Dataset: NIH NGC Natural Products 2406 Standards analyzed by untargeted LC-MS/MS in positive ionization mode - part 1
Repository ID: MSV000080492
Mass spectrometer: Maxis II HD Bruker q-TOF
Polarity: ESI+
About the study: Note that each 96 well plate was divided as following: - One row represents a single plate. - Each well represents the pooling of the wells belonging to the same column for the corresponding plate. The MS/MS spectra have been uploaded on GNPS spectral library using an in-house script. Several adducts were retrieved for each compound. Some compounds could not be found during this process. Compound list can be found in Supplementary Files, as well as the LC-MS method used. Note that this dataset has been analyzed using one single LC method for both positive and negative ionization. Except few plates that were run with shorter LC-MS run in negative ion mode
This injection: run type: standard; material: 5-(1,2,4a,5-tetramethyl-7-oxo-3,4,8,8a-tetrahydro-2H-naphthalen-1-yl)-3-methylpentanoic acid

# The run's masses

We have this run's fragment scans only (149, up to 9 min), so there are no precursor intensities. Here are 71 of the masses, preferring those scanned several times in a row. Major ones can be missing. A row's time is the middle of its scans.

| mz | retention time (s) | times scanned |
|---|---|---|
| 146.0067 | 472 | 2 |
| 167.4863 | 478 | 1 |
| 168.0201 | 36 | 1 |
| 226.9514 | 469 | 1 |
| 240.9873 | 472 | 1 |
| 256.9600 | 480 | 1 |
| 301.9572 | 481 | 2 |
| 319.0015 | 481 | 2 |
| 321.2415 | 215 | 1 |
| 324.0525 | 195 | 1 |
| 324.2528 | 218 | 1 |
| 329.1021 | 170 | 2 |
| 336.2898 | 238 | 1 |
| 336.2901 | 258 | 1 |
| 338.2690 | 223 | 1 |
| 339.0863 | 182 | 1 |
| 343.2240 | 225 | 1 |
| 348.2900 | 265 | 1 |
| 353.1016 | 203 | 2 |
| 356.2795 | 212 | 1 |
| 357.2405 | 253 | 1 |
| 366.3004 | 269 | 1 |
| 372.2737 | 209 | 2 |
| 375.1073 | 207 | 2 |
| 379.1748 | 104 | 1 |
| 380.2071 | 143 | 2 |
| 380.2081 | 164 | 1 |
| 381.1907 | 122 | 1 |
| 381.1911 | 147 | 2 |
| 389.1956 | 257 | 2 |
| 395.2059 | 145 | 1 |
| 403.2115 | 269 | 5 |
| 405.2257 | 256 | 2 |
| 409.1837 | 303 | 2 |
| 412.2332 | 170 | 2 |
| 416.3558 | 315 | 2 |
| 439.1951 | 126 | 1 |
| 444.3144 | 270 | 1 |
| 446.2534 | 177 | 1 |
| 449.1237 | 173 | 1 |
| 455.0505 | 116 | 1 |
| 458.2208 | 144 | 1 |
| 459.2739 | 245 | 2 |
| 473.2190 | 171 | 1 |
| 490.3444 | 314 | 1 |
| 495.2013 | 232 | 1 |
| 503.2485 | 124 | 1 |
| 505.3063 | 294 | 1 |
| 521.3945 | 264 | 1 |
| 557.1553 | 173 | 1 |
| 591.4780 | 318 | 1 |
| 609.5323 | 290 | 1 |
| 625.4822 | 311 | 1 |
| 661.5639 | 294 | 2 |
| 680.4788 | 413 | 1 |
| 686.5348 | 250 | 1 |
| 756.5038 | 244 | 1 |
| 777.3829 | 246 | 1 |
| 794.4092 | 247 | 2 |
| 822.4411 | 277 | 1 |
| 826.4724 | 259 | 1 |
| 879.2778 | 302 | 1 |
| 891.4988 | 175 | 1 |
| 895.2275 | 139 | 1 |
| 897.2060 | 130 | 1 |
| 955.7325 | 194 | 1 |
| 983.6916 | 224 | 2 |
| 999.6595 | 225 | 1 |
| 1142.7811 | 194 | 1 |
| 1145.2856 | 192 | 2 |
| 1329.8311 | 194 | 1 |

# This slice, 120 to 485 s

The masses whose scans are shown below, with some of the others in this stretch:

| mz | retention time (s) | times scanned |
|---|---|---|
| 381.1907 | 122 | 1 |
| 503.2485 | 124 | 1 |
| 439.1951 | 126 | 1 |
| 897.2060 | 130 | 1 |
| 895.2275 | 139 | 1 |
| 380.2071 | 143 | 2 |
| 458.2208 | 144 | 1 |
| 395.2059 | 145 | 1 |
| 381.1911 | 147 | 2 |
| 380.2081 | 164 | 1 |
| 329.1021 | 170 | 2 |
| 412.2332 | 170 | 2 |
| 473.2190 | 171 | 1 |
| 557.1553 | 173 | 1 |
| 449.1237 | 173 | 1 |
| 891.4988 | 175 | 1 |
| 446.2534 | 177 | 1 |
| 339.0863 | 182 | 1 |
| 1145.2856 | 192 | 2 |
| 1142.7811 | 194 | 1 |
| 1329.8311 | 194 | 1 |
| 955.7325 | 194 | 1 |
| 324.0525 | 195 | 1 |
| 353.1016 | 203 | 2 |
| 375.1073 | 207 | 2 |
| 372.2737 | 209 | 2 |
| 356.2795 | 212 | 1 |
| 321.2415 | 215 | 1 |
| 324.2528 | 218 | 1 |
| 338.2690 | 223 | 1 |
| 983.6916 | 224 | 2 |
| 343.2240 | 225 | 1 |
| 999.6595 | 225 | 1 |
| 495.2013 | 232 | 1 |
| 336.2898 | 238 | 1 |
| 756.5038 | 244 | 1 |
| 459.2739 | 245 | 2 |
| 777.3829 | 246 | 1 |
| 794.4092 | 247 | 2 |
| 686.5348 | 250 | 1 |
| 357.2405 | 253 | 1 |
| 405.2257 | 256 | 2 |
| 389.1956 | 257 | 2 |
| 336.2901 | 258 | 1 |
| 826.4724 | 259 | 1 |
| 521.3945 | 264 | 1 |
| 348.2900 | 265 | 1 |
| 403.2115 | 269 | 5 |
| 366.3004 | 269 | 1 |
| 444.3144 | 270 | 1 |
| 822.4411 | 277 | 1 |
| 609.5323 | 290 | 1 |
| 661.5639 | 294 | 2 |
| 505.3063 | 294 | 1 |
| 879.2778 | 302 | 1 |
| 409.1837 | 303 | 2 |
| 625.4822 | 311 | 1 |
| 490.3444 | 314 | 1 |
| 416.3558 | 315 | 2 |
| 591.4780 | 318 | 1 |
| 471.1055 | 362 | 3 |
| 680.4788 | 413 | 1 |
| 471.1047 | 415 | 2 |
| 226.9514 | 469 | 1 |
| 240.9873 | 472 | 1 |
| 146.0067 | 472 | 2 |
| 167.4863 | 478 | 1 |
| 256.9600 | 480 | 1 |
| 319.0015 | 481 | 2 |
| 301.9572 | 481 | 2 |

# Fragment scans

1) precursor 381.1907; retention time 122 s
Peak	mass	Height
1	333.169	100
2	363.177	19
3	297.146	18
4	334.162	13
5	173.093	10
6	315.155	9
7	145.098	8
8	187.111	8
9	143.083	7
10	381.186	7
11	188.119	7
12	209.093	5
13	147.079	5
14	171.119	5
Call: Tentative composition C20H29O7+. Estimated probability 0.57.
Peaks: 363.177 C20H27O6+ (H2O lost); 333.169 C19H25O5+ (CH4O2 lost); 297.146 C19H21O3+; 187.111 C13H15O+ (C7H14O6 lost); 147.079 C10H11O+

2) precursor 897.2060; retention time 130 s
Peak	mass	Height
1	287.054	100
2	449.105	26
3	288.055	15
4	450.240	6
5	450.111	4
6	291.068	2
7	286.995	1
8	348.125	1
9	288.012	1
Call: The ion is C42H41O22+. Estimated probability 0.94. Likely class: Flavonoids.
Peaks: 287.054 C15H11O6+

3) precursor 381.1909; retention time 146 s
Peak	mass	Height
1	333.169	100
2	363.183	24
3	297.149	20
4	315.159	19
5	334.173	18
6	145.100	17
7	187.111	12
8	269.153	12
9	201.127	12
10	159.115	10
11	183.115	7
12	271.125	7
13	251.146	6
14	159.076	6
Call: The ion is C20H29O7+. Estimated probability 0.90.
Peaks: 363.183 C20H27O6+ (H2O lost); 333.169 C19H25O5+ (CH4O2 lost); 315.159 C19H23O4+; 297.149 C19H21O3+; 269.153 C18H21O2+; 251.146 C18H19O+; 201.127 C14H17O+ (C6H12O6 lost); 187.111 C13H15O+ (C7H14O6 lost); 183.115 C14H15+ (C6H14O7 lost); 145.100 C11H13+

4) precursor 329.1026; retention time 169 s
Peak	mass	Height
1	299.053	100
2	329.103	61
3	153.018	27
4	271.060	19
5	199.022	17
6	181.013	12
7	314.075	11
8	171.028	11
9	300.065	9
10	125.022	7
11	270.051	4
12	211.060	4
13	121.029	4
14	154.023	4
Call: Likely formula C18H16O6 ([M+H]+, ion C18H17O6+). Estimated probability 0.95. Likely class: Flavonoids.
Peaks: 329.103 C18H17O6+ precursor; 299.053 C16H11O6+ (C2H6 lost); 271.060 C15H11O5+ (C3H6O lost); 211.060 C10H11O5+ (C8H6O lost); 199.022 C8H7O6+ (C10H10 lost); 181.013 C8H5O5+ (C10H12O lost); 171.028 C7H7O5+ (C11H10O lost); 153.018 C7H5O4+ (C11H12O2 lost); 125.022 C6H5O3+
Candidates for C18H16O6 [M+H]+, with the chance of each: 0.20 COc1cc(OC)c2c(=O)cc(-c3ccc(O)cc3)oc2c1OC (in silico); 0.03 2-(4-hydroxyphenyl)-6,7,8-trimethoxychromen-4-one, COc1cc2c(=O)cc(-c3ccc(O)cc3)oc2c(OC)c1OC; 0.77 other

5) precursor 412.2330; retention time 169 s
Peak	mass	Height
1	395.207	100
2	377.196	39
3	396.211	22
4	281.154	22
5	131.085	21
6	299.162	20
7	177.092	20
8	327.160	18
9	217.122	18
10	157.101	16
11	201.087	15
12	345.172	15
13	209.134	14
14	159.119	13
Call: Tentative composition C21H34NO7+. Estimated probability 0.66.
Peaks: 395.207 C21H31O7+ (NH3 lost); 377.196 C21H29O6+ (H2O + NH3 lost); 345.172 C20H25O5+; 327.160 C20H23O4+; 299.162 C19H23O3+; 281.154 C19H21O2+; 217.122 C14H17O2+ (C7H17NO5 lost); 209.134 C16H17+; 177.092 C11H13O2+; 157.101 C12H13+; 131.085 C10H11+

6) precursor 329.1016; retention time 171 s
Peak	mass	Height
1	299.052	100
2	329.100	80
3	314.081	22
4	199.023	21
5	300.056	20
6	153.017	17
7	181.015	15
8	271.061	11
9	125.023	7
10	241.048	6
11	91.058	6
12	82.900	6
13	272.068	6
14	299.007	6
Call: Likely formula C18H16O6 ([M+H]+, ion C18H17O6+). Estimated probability 0.93. Likely class: Flavonoids.
Peaks: 329.100 C18H17O6+ precursor; 299.052 C16H11O6+ (C2H6 lost); 271.061 C15H11O5+ (C3H6O lost); 241.048 C14H9O4+ (C4H8O2 lost); 199.023 C8H7O6+ (C10H10 lost); 181.015 C8H5O5+ (C10H12O lost); 153.017 C7H5O4+ (C11H12O2 lost); 125.023 C6H5O3+
Candidates for C18H16O6 [M+H]+, with the chance of each: 0.20 COc1cc(OC)c2c(=O)cc(-c3ccc(O)cc3)oc2c1OC (in silico); 0.03 2-(4-hydroxyphenyl)-6,7,8-trimethoxychromen-4-one, COc1cc2c(=O)cc(-c3ccc(O)cc3)oc2c(OC)c1OC; 0.77 other

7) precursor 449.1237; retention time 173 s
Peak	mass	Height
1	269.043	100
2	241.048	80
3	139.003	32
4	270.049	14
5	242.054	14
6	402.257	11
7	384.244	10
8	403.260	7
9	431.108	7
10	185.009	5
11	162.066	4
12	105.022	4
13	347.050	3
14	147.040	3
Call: Tentative composition C25H21O8+. Estimated probability 0.58.
Peaks: 431.108 C25H19O7+ (H2O lost); 269.043 C15H9O5+ (C10H12O3 lost); 241.048 C14H9O4+; 185.009 C7H5O6+
Candidates for C25H20O8 [M+H]+, with the chance of each: 0.38 Scutellaprostin A, COc1cc(C2Oc3cc(O)c4c(=O)cc(-c5ccccc5)oc4c3OC2CO)ccc1O; 0.04 COc1cc(C2Oc3c(c(O)cc4oc(-c5ccccc5)cc(=O)c34)OC2CO)ccc1O; 0.03 COc1cc(C2Oc3ccc4c(=O)cc(-c5ccc(O)cc5)oc4c3OC2CO)ccc1O; 0.55 other

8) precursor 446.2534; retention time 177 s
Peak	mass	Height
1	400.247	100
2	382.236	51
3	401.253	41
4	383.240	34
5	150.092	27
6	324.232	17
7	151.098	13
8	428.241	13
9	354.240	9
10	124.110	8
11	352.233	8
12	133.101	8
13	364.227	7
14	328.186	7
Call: Tentative composition C25H36NO6+. Estimated probability 0.80.
Peaks: 428.241 C25H34NO5+ (H2O lost); 400.247 C24H34NO4+ (CH2O2 lost); 382.236 C24H32NO3+ (CH2O2 + H2O lost); 364.227 C24H30NO2+; 324.232 C22H30NO+ (C3H6O5 lost); 150.092 C9H12NO+; 133.101 C10H13+
Candidates for C25H35NO6 [M+H]+, with the chance of each: 0.31 Zopfiellamide A, CC1C=CC2CCCCC2C1C=CC(O)=C1C(=O)C(CC(O)(C(=O)O)C(C)C)N(C)C1=O; 0.69 other

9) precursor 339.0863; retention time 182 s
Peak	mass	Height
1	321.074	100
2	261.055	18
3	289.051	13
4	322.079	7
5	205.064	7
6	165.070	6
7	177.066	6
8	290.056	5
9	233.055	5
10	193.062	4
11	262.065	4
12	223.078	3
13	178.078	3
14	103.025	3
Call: The ion is C19H15O6+. Estimated probability 0.93.
Peaks: 321.074 C19H13O5+ (H2O lost); 261.055 C17H9O3+ (C2H6O3 lost); 205.064 C15H9O+ (C4H6O5 lost); 165.070 C13H9+ (C6H6O6 lost)

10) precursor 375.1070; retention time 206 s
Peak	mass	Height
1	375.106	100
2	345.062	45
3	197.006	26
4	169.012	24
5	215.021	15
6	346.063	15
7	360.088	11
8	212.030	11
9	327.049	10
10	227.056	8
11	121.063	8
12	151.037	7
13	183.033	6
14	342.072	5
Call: Tentatively skullcapflavone II, COc1cccc(O)c1-c1cc(=O)c2c(O)c(OC)c(OC)c(OC)c2o1 or a related isomer (C19H18O8, [M+H]+). Estimated probability 0.51. Likely class: Flavonoids.
Peaks: 375.106 C19H19O8+ precursor; 345.062 C17H13O8+ (C2H6 lost); 327.049 C17H11O7+; 227.056 C10H11O6+ (C9H8O2 lost); 215.021 C8H7O7+ (C11H12O lost); 197.006 C8H5O6+ (C11H14O2 lost); 169.012 C7H5O5+; 151.037 C8H7O3+

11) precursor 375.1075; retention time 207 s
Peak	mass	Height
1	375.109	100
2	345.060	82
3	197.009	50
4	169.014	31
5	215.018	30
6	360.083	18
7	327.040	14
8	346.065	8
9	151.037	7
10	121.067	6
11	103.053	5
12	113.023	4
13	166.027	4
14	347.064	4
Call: Tentatively skullcapflavone II, COc1cccc(O)c1-c1cc(=O)c2c(O)c(OC)c(OC)c(OC)c2o1 or a related isomer (C19H18O8, [M+H]+). Estimated probability 0.51. Likely class: Flavonoids.
Peaks: 375.109 C19H19O8+ precursor; 345.060 C17H13O8+ (C2H6 lost); 215.018 C8H7O7+ (C11H12O lost); 197.009 C8H5O6+ (C11H14O2 lost); 169.014 C7H5O5+; 151.037 C8H7O3+; 113.023 C5H5O3+; 103.053 C8H7+

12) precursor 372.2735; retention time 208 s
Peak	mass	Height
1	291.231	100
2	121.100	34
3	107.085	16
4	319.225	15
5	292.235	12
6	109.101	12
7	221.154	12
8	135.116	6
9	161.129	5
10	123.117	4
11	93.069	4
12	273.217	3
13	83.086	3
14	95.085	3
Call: Likely formula C20H34O5 ([M+NH4]+, ion C20H38NO5+). Estimated probability 0.84. Likely class: Prenol lipids.
Peaks: 319.225 C20H31O3+ (2 H2O + NH3 lost); 291.231 C19H31O2+; 135.116 C10H15+; 123.117 C9H15+; 121.100 C9H13+; 109.101 C8H13+; 107.085 C8H11+

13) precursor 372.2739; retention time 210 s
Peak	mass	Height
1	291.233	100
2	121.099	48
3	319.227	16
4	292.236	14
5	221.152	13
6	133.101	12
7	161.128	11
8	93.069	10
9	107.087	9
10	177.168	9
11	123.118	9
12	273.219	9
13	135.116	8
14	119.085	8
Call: Likely formula C20H34O5 ([M+NH4]+, ion C20H38NO5+). Estimated probability 0.82.
Peaks: 319.227 C20H31O3+ (2 H2O + NH3 lost); 291.233 C19H31O2+; 273.219 C19H29O+; 135.116 C10H15+; 133.101 C10H13+; 123.118 C9H15+; 119.085 C9H11+; 107.087 C8H11+; 93.069 C7H9+

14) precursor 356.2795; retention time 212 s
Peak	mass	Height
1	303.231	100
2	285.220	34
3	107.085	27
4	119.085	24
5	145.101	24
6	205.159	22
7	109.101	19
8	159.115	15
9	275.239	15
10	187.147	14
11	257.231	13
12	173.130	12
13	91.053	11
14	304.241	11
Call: [M+NH4]+ of C20H34O4; best candidate, uncertain: CC(CCC1(C)C(C)CCC2(CO)C(CO)=CCCC21)CC(=O)O. Estimated probability 0.52.
Peaks: 303.231 C20H31O2+ (2 H2O + NH3 lost); 285.220 C20H29O+; 275.239 C19H31O+; 187.147 C14H19+; 145.101 C11H13+; 119.085 C9H11+; 109.101 C8H13+; 107.085 C8H11+; 91.053 C7H7+
Candidates for C20H34O4 [M+NH4]+, with the chance of each: 0.52 CC(CCC1(C)C(C)CCC2(CO)C(CO)=CCCC21)CC(=O)O; 0.23 11-Deoxy-PGE1, CCCCCC(O)C=CC1CCC(=O)C1CCCCCCC(=O)O; 0.25 other

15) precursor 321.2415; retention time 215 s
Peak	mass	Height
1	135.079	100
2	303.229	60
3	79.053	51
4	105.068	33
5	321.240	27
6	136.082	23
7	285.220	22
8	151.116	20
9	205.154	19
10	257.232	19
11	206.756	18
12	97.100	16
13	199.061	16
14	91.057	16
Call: Appears at about the same time as scan 14, and the two masses fit one molecule, C20H34O4, as [M+NH4]+ there and [M+H-H2O]+ here. The ion is then C20H33O3+.
Peaks: 321.240 C20H33O3+ precursor; 303.229 C20H31O2+ (H2O lost); 285.220 C20H29O+ (2 H2O lost); 135.079 C9H11O+ (C11H22O2 lost); 97.100 C7H13+; 79.053 C6H7+

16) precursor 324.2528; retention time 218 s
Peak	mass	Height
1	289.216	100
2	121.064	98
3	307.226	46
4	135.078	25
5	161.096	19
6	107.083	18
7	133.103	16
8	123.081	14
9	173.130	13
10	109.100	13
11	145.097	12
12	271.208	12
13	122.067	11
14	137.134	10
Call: The ion is C19H34NO3+. Estimated probability 1.00.
Peaks: 307.226 C19H31O3+ (NH3 lost); 289.216 C19H29O2+ (H2O + NH3 lost); 271.208 C19H27O+ (2 H2O + NH3 lost); 161.096 C11H13O+; 137.134 C10H17+ (C9H17NO3 lost); 133.103 C10H13+ (C9H21NO3 lost); 123.081 C8H11O+; 121.064 C8H9O+; 109.100 C8H13+
Candidates for C19H30O3 [M+NH4]+, with the chance of each: 0.26 Oxandrolone, CC12COC(=O)CC1CCC1C2CCC2(C)C1CCC2(C)O; 0.74 other

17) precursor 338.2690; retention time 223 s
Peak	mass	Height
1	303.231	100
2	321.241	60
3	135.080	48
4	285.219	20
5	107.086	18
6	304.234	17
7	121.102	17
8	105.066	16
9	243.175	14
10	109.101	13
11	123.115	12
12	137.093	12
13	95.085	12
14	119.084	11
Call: [M+NH4]+ of C20H32O3: CC1=CC(=O)CC2C1(C)CCC(C)C2(C)CCC(C)CC(=O)O. Estimated probability 1.00.
Peaks: 321.241 C20H33O3+ (NH3 lost); 303.231 C20H31O2+ (H2O + NH3 lost); 285.219 C20H29O+ (2 H2O + NH3 lost); 243.175 C17H23O+; 135.080 C9H11O+; 121.102 C9H13+; 119.084 C9H11+; 109.101 C8H13+; 107.086 C8H11+; 95.085 C7H11+
Candidates for C20H32O3 [M+NH4]+, with the chance of each: 1.00 CC1=CC(=O)CC2C1(C)CCC(C)C2(C)CCC(C)CC(=O)O; 0.00 other

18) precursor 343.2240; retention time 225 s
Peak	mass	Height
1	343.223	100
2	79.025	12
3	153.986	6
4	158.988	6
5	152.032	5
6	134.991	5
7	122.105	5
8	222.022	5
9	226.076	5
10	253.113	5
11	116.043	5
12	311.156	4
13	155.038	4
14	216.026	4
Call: Elutes with scan 17, and the two masses fit one molecule, C20H32O3, as [M+NH4]+ there and [M+Na]+ here. That would make the ion C20H32NaO3+.

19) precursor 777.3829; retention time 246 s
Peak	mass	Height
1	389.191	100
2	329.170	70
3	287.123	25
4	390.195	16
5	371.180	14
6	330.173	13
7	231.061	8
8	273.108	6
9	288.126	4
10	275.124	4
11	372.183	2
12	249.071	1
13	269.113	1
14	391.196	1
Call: Tentative composition C44H57O12+. This ion alone may not settle the call.

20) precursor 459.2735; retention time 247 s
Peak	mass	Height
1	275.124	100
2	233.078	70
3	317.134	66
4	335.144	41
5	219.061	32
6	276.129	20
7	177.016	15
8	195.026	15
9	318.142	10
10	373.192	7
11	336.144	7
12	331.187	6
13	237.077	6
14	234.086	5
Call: Likely formula C27H38O6 ([M+H]+, ion C27H39O6+). Some main peaks are unassigned, so the spectrum may be mixed.

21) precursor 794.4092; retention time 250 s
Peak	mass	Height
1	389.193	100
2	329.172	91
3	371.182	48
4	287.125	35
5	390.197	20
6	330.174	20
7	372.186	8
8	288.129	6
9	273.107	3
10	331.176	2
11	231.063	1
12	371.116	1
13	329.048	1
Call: Tentatively CCCC(CC(=O)O)c1c(O)c2c(c3c1OC(C)(C)C=C3)OC(C)C(C)C2=O or a related isomer (C22H28O6, [2M+NH4]+). This ion alone may not settle the call. Estimated probability 0.50.
Peaks: 329.172 C20H25O4+; 287.125 C17H19O4+

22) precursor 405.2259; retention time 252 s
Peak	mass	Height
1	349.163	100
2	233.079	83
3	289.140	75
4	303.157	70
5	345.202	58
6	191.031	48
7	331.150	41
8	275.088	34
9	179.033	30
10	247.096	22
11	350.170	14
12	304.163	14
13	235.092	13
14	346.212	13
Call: [M+H]+ of C23H32O6; best candidate, uncertain: CCCC(CC(=O)O)c1c(OC)c(CC=C(C)C)c(O)c2c1OC(C)C(C)C2=O. Estimated probability 0.53.
Peaks: 349.163 C19H25O6+ (C4H8 lost); 345.202 C21H29O4+ (C2H4O2 lost); 331.150 C19H23O5+ (C4H10O lost); 303.157 C18H23O4+ (C5H10O2 lost); 247.096 C14H15O4+ (C9H18O2 lost); 233.079 C13H13O4+ (C10H20O2 lost); 179.033 C9H7O4+
Candidates for C23H32O6 [M+H]+, with the chance of each: 0.53 CCCC(CC(=O)O)c1c(OC)c(CC=C(C)C)c(O)c2c1OC(C)C(C)C2=O; 0.08 CCCC(CC(=O)O)c1c(O)c2c(c(CC=C(C)C)c1OC)OC(C)C(C)C2=O; 0.03 CCCC(CC(=O)OC)c1c(O)c(CC=C(C)C)c(O)c2c1OC(C)C(C)C2=O; 0.36 other

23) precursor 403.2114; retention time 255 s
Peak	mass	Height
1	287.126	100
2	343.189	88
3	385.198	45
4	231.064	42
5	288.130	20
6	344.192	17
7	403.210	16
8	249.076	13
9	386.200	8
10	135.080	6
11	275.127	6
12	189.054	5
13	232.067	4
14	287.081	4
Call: Tentatively CCCCC(CC(=O)O)c1c2c(c(O)c3c1OC(C)C(C)C3=O)C=CC(C)(C)O2 or a related isomer (C23H30O6, [M+H]+). Estimated probability 0.51. Likely class: Benzopyrans.
Peaks: 403.210 C23H31O6+ precursor; 385.198 C23H29O5+ (H2O lost); 343.189 C21H27O4+ (C2H4O2 lost); 287.126 C17H19O4+ (C6H12O2 lost); 275.127 C16H19O4+ (C7H12O2 lost); 249.076 C13H13O5+ (C10H18O lost); 231.064 C13H11O4+ (C10H20O2 lost); 189.054 C11H9O3+; 135.080 C9H11O+
Candidates for C23H30O6 [M+H]+, with the chance of each: 0.38 CCCCC(CC(=O)O)c1c2c(c(O)c3c1OC(C)C(C)C3=O)C=CC(C)(C)O2; 0.12 CCCCC(CC(=O)O)c1c(O)c2c(c3c1OC(C)(C)C=C3)OC(C)C(C)C2=O; 0.50 other

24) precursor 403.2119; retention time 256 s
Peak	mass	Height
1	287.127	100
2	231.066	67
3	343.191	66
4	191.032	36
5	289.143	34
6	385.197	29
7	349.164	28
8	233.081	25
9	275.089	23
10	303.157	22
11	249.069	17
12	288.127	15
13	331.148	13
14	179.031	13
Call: Likely formula C23H30O6 ([M+H]+, ion C23H31O6+). Estimated probability 0.84.
Peaks: 385.197 C23H29O5+ (H2O lost); 349.164 C19H25O6+ (C4H6 lost); 343.191 C21H27O4+ (C2H4O2 lost); 303.157 C18H23O4+ (C5H8O2 lost); 289.143 C17H21O4+ (C6H10O2 lost); 287.127 C17H19O4+ (C6H12O2 lost); 275.089 C15H15O5+ (C8H16O lost); 233.081 C13H13O4+ (C10H18O2 lost); 231.066 C13H11O4+ (C10H20O2 lost); 191.032 C10H7O4+
Candidates for C23H30O6 [M+H]+, with the chance of each: 0.07 CCCCC(CC(=O)O)c1c2c(c(O)c3c1OC(C)C(C)C3=O)C=CC(C)(C)O2; 0.05 CCCCC(CC(=O)O)c1c(O)c2c(c3c1OC(C)(C)C=C3)OC(C)C(C)C2=O; 0.88 other

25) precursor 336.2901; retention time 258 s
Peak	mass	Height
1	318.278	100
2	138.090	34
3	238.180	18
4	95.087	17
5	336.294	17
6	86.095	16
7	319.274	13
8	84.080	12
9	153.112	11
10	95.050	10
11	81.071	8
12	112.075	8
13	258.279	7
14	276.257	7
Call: The ion is C21H38NO2+. Estimated probability 0.97.
Peaks: 336.294 C21H38NO2+ precursor; 318.278 C21H36NO+ (H2O lost); 238.180 C14H24NO2+ (C7H14 lost); 138.090 C8H12NO+ (C13H26O lost); 112.075 C6H10NO+; 95.087 C7H11+; 95.050 C6H7O+; 86.095 C5H12N+; 84.080 C5H10N+; 81.071 C6H9+

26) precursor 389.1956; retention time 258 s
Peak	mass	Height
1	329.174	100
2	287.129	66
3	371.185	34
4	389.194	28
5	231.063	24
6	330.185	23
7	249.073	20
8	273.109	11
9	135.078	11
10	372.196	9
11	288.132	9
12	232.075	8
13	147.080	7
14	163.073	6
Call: Likely formula C22H28O6 ([M+H]+, ion C22H29O6+). Estimated probability 0.97. Likely class: Benzopyrans.
Peaks: 389.194 C22H29O6+ precursor; 371.185 C22H27O5+ (H2O lost); 329.174 C20H25O4+ (C2H4O2 lost); 287.129 C17H19O4+ (C5H10O2 lost); 273.109 C16H17O4+ (C6H12O2 lost); 249.073 C13H13O5+ (C9H16O lost); 231.063 C13H11O4+ (C9H18O2 lost); 147.080 C10H11O+
Candidates for C22H28O6 [M+H]+, with the chance of each: 0.27 CCCC(CC(=O)O)c1c2c(c(O)c3c1OC(C)C(C)C3=O)C=CC(C)(C)O2; 0.17 CCCC(CC(=O)O)c1c(O)c2c(c3c1OC(C)(C)C=C3)OC(C)C(C)C2=O; 0.03 CCCC(CC(=O)O)C1=CC(C)(C)Oc2cc(O)c3c(c21)OC(C)C(C)C3=O; 0.53 other

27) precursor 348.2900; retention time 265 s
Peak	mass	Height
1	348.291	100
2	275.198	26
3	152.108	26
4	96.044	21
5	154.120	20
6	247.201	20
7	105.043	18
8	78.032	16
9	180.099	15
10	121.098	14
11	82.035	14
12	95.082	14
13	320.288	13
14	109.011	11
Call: Tentative composition C22H38NO2+.

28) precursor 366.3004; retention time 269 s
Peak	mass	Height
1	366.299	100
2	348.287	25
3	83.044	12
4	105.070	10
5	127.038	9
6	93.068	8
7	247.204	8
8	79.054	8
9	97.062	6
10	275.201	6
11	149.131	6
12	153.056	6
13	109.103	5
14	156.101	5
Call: Tentative composition C22H40NO3+. Estimated probability 0.83.
Peaks: 366.299 C22H40NO3+ precursor; 348.287 C22H38NO2+ (H2O lost); 247.204 C17H27O+ (C5H13NO2 lost); 156.101 C8H14NO2+; 153.056 C8H9O3+; 149.131 C11H17+; 127.038 C6H7O3+; 109.103 C8H13+; 105.070 C8H9+; 79.054 C6H7+

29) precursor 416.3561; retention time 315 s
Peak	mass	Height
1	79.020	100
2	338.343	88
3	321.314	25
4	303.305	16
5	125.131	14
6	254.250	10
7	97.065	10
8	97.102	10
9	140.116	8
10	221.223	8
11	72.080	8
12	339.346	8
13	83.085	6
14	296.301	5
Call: Tentative composition C27H46NO2+. This scan alone may not settle the call.

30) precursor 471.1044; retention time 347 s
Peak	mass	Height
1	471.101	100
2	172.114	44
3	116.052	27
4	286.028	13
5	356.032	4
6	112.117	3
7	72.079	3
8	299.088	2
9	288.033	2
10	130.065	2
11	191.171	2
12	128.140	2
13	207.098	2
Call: Reads as aluminium adduct ion (AlC17H25O12Na+). Estimated probability 0.61.

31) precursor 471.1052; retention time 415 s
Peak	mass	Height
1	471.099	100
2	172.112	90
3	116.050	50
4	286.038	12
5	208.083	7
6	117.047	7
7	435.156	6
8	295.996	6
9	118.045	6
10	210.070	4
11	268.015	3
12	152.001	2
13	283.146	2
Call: Reads as aluminium adduct ion (AlC17H25O12Na+). Estimated probability 0.61.

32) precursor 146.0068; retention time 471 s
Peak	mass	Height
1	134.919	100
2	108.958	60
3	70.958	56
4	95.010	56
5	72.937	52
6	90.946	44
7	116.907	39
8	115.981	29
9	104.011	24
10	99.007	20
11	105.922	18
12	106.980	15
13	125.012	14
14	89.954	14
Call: Reads as inorganic or metal-containing ion. This scan alone may not settle the call. Estimated probability 0.69.

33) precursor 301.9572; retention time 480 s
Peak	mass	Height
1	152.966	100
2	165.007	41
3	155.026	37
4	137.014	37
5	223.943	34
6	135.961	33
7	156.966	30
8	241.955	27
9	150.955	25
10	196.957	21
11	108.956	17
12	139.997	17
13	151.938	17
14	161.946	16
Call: Reads as inorganic or metal-containing ion. This scan alone may not settle the call. Estimated probability 0.72.

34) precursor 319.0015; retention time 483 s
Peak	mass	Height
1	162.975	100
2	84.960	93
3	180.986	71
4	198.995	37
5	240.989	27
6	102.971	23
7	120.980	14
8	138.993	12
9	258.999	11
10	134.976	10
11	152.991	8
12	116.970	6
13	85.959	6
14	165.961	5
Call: Reads as inorganic or metal-containing ion. Estimated probability 0.80.

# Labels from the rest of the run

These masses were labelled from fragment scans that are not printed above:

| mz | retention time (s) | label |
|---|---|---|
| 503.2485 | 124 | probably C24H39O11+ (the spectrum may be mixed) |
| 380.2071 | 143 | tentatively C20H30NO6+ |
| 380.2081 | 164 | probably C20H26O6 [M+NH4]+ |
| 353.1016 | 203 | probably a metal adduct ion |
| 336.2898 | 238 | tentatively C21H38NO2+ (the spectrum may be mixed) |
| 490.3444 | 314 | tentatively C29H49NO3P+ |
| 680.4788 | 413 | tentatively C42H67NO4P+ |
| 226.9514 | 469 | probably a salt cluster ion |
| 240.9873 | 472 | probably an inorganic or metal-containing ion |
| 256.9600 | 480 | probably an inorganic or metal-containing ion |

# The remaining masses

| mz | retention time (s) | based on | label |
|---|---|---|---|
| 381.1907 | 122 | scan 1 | tentatively C20H29O7+ |
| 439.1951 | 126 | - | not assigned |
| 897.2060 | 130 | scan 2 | C42H41O22+ |
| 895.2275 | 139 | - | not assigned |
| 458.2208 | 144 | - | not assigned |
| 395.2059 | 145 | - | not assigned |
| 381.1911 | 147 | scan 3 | C20H29O7+ |
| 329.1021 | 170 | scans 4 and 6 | probably C18H16O6 [M+H]+ |
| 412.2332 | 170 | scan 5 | tentatively C21H34NO7+ |
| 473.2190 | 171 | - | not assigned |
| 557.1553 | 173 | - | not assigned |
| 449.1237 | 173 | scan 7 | tentatively C25H21O8+ |
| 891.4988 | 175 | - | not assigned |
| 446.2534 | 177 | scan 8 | tentatively C25H36NO6+ |
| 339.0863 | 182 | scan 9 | C19H15O6+ |
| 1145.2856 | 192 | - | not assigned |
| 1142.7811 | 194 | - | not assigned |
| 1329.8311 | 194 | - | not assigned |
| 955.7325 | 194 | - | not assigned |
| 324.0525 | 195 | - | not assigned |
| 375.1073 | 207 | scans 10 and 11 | tentatively skullcapflavone II or an isomer, C19H18O8 [M+H]+ |
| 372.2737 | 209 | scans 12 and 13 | probably C20H34O5 [M+NH4]+ |
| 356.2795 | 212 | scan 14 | tentatively CC(CCC1(C)C(C)CCC2(CO)C(CO)=CCCC21)CC(=O)O, C20H34O4 [M+NH4]+ |
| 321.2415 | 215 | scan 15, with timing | probably [M+H-H2O]+ of the molecule that gives 356.2795 (tentatively CC(CCC1(C)C(C)CCC2(CO)C(CO)=CCCC21)CC(=O)O) |
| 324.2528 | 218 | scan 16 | C19H34NO3+ |
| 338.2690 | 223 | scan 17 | CC1=CC(=O)CC2C1(C)CCC(C)C2(C)CCC(C)CC(=O)O, C20H32O3 [M+NH4]+ |
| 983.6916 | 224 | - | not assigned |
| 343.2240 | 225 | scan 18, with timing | probably [M+Na]+ of the molecule that gives 338.2690 (CC1=CC(=O)CC2C1(C)CCC(C)C2(C)CCC(C)CC(=O)O) |
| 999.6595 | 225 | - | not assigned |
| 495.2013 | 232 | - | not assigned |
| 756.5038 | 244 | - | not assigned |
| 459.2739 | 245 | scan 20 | probably C27H38O6 [M+H]+ (the spectrum may be mixed) |
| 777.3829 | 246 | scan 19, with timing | probably [2M+H]+ of the molecule that gives 794.4092 (C22H28O6) |
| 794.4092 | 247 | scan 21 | tentatively CCCC(CC(=O)O)c1c(O)c2c(c3c1OC(C)(C)C=C3)OC(C)C(C)C2=O or an isomer, C22H28O6 [2M+NH4]+ |
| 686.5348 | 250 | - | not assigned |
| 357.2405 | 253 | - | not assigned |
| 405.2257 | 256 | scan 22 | tentatively CCCC(CC(=O)O)c1c(OC)c(CC=C(C)C)c(O)c2c1OC(C)C(C)C2=O, C23H32O6 [M+H]+ |
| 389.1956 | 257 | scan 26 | probably C22H28O6 [M+H]+ |
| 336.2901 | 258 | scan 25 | C21H38NO2+ |
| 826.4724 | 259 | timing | probably [2M+NH4]+ of the molecule that gives 405.2257 (C23H32O6) |
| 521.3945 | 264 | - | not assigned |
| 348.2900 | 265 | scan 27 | tentatively C22H38NO2+ |
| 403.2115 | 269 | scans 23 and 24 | tentatively CCCCC(CC(=O)O)c1c2c(c(O)c3c1OC(C)C(C)C3=O)C=CC(C)(C)O2 or an isomer, C23H30O6 [M+H]+ |
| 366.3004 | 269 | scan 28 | tentatively C22H40NO3+ |
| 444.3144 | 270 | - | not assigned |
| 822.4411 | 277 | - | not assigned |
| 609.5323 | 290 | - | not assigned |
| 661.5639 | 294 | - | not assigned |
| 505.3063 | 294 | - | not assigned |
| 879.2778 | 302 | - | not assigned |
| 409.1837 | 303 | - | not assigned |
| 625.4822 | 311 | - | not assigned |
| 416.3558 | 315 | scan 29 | tentatively C27H46NO2+ |
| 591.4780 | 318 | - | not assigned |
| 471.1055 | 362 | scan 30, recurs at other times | probably an aluminium adduct ion (perhaps background, or a peak's tail) |
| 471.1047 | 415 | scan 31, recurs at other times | probably an aluminium adduct ion (perhaps background, or a peak's tail) |
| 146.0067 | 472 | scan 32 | probably an inorganic or metal-containing ion |
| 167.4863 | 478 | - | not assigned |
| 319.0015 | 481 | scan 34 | probably an inorganic or metal-containing ion |
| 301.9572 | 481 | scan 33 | probably an inorganic or metal-containing ion |

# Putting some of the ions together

- At 212 s, 2 masses probably come from one molecule, tentatively CC(CCC1(C)C(C)CCC2(CO)C(CO)=CCCC21)CC(=O)O (C20H34O4): 356.2795 [M+NH4]+ and 321.2415 [M+H-H2O]+.
- At 223 s, 2 masses probably come from one molecule, CC1=CC(=O)CC2C1(C)CCC(C)C2(C)CCC(C)CC(=O)O (C20H32O3): 338.2690 [M+NH4]+ and 343.2240 [M+Na]+.
- At 247 s, 2 masses probably come from one molecule, tentatively CCCC(CC(=O)O)c1c(O)c2c(c3c1OC(C)(C)C=C3)OC(C)C(C)C2=O or an isomer (C22H28O6): 794.4092 [2M+NH4]+ and 777.3829 [2M+H]+.
- At 256 s, 2 masses probably come from one molecule, tentatively CCCC(CC(=O)O)c1c(OC)c(CC=C(C)C)c(O)c2c1OC(C)C(C)C2=O (C23H32O6): 405.2257 [M+H]+ and 826.4724 [2M+NH4]+.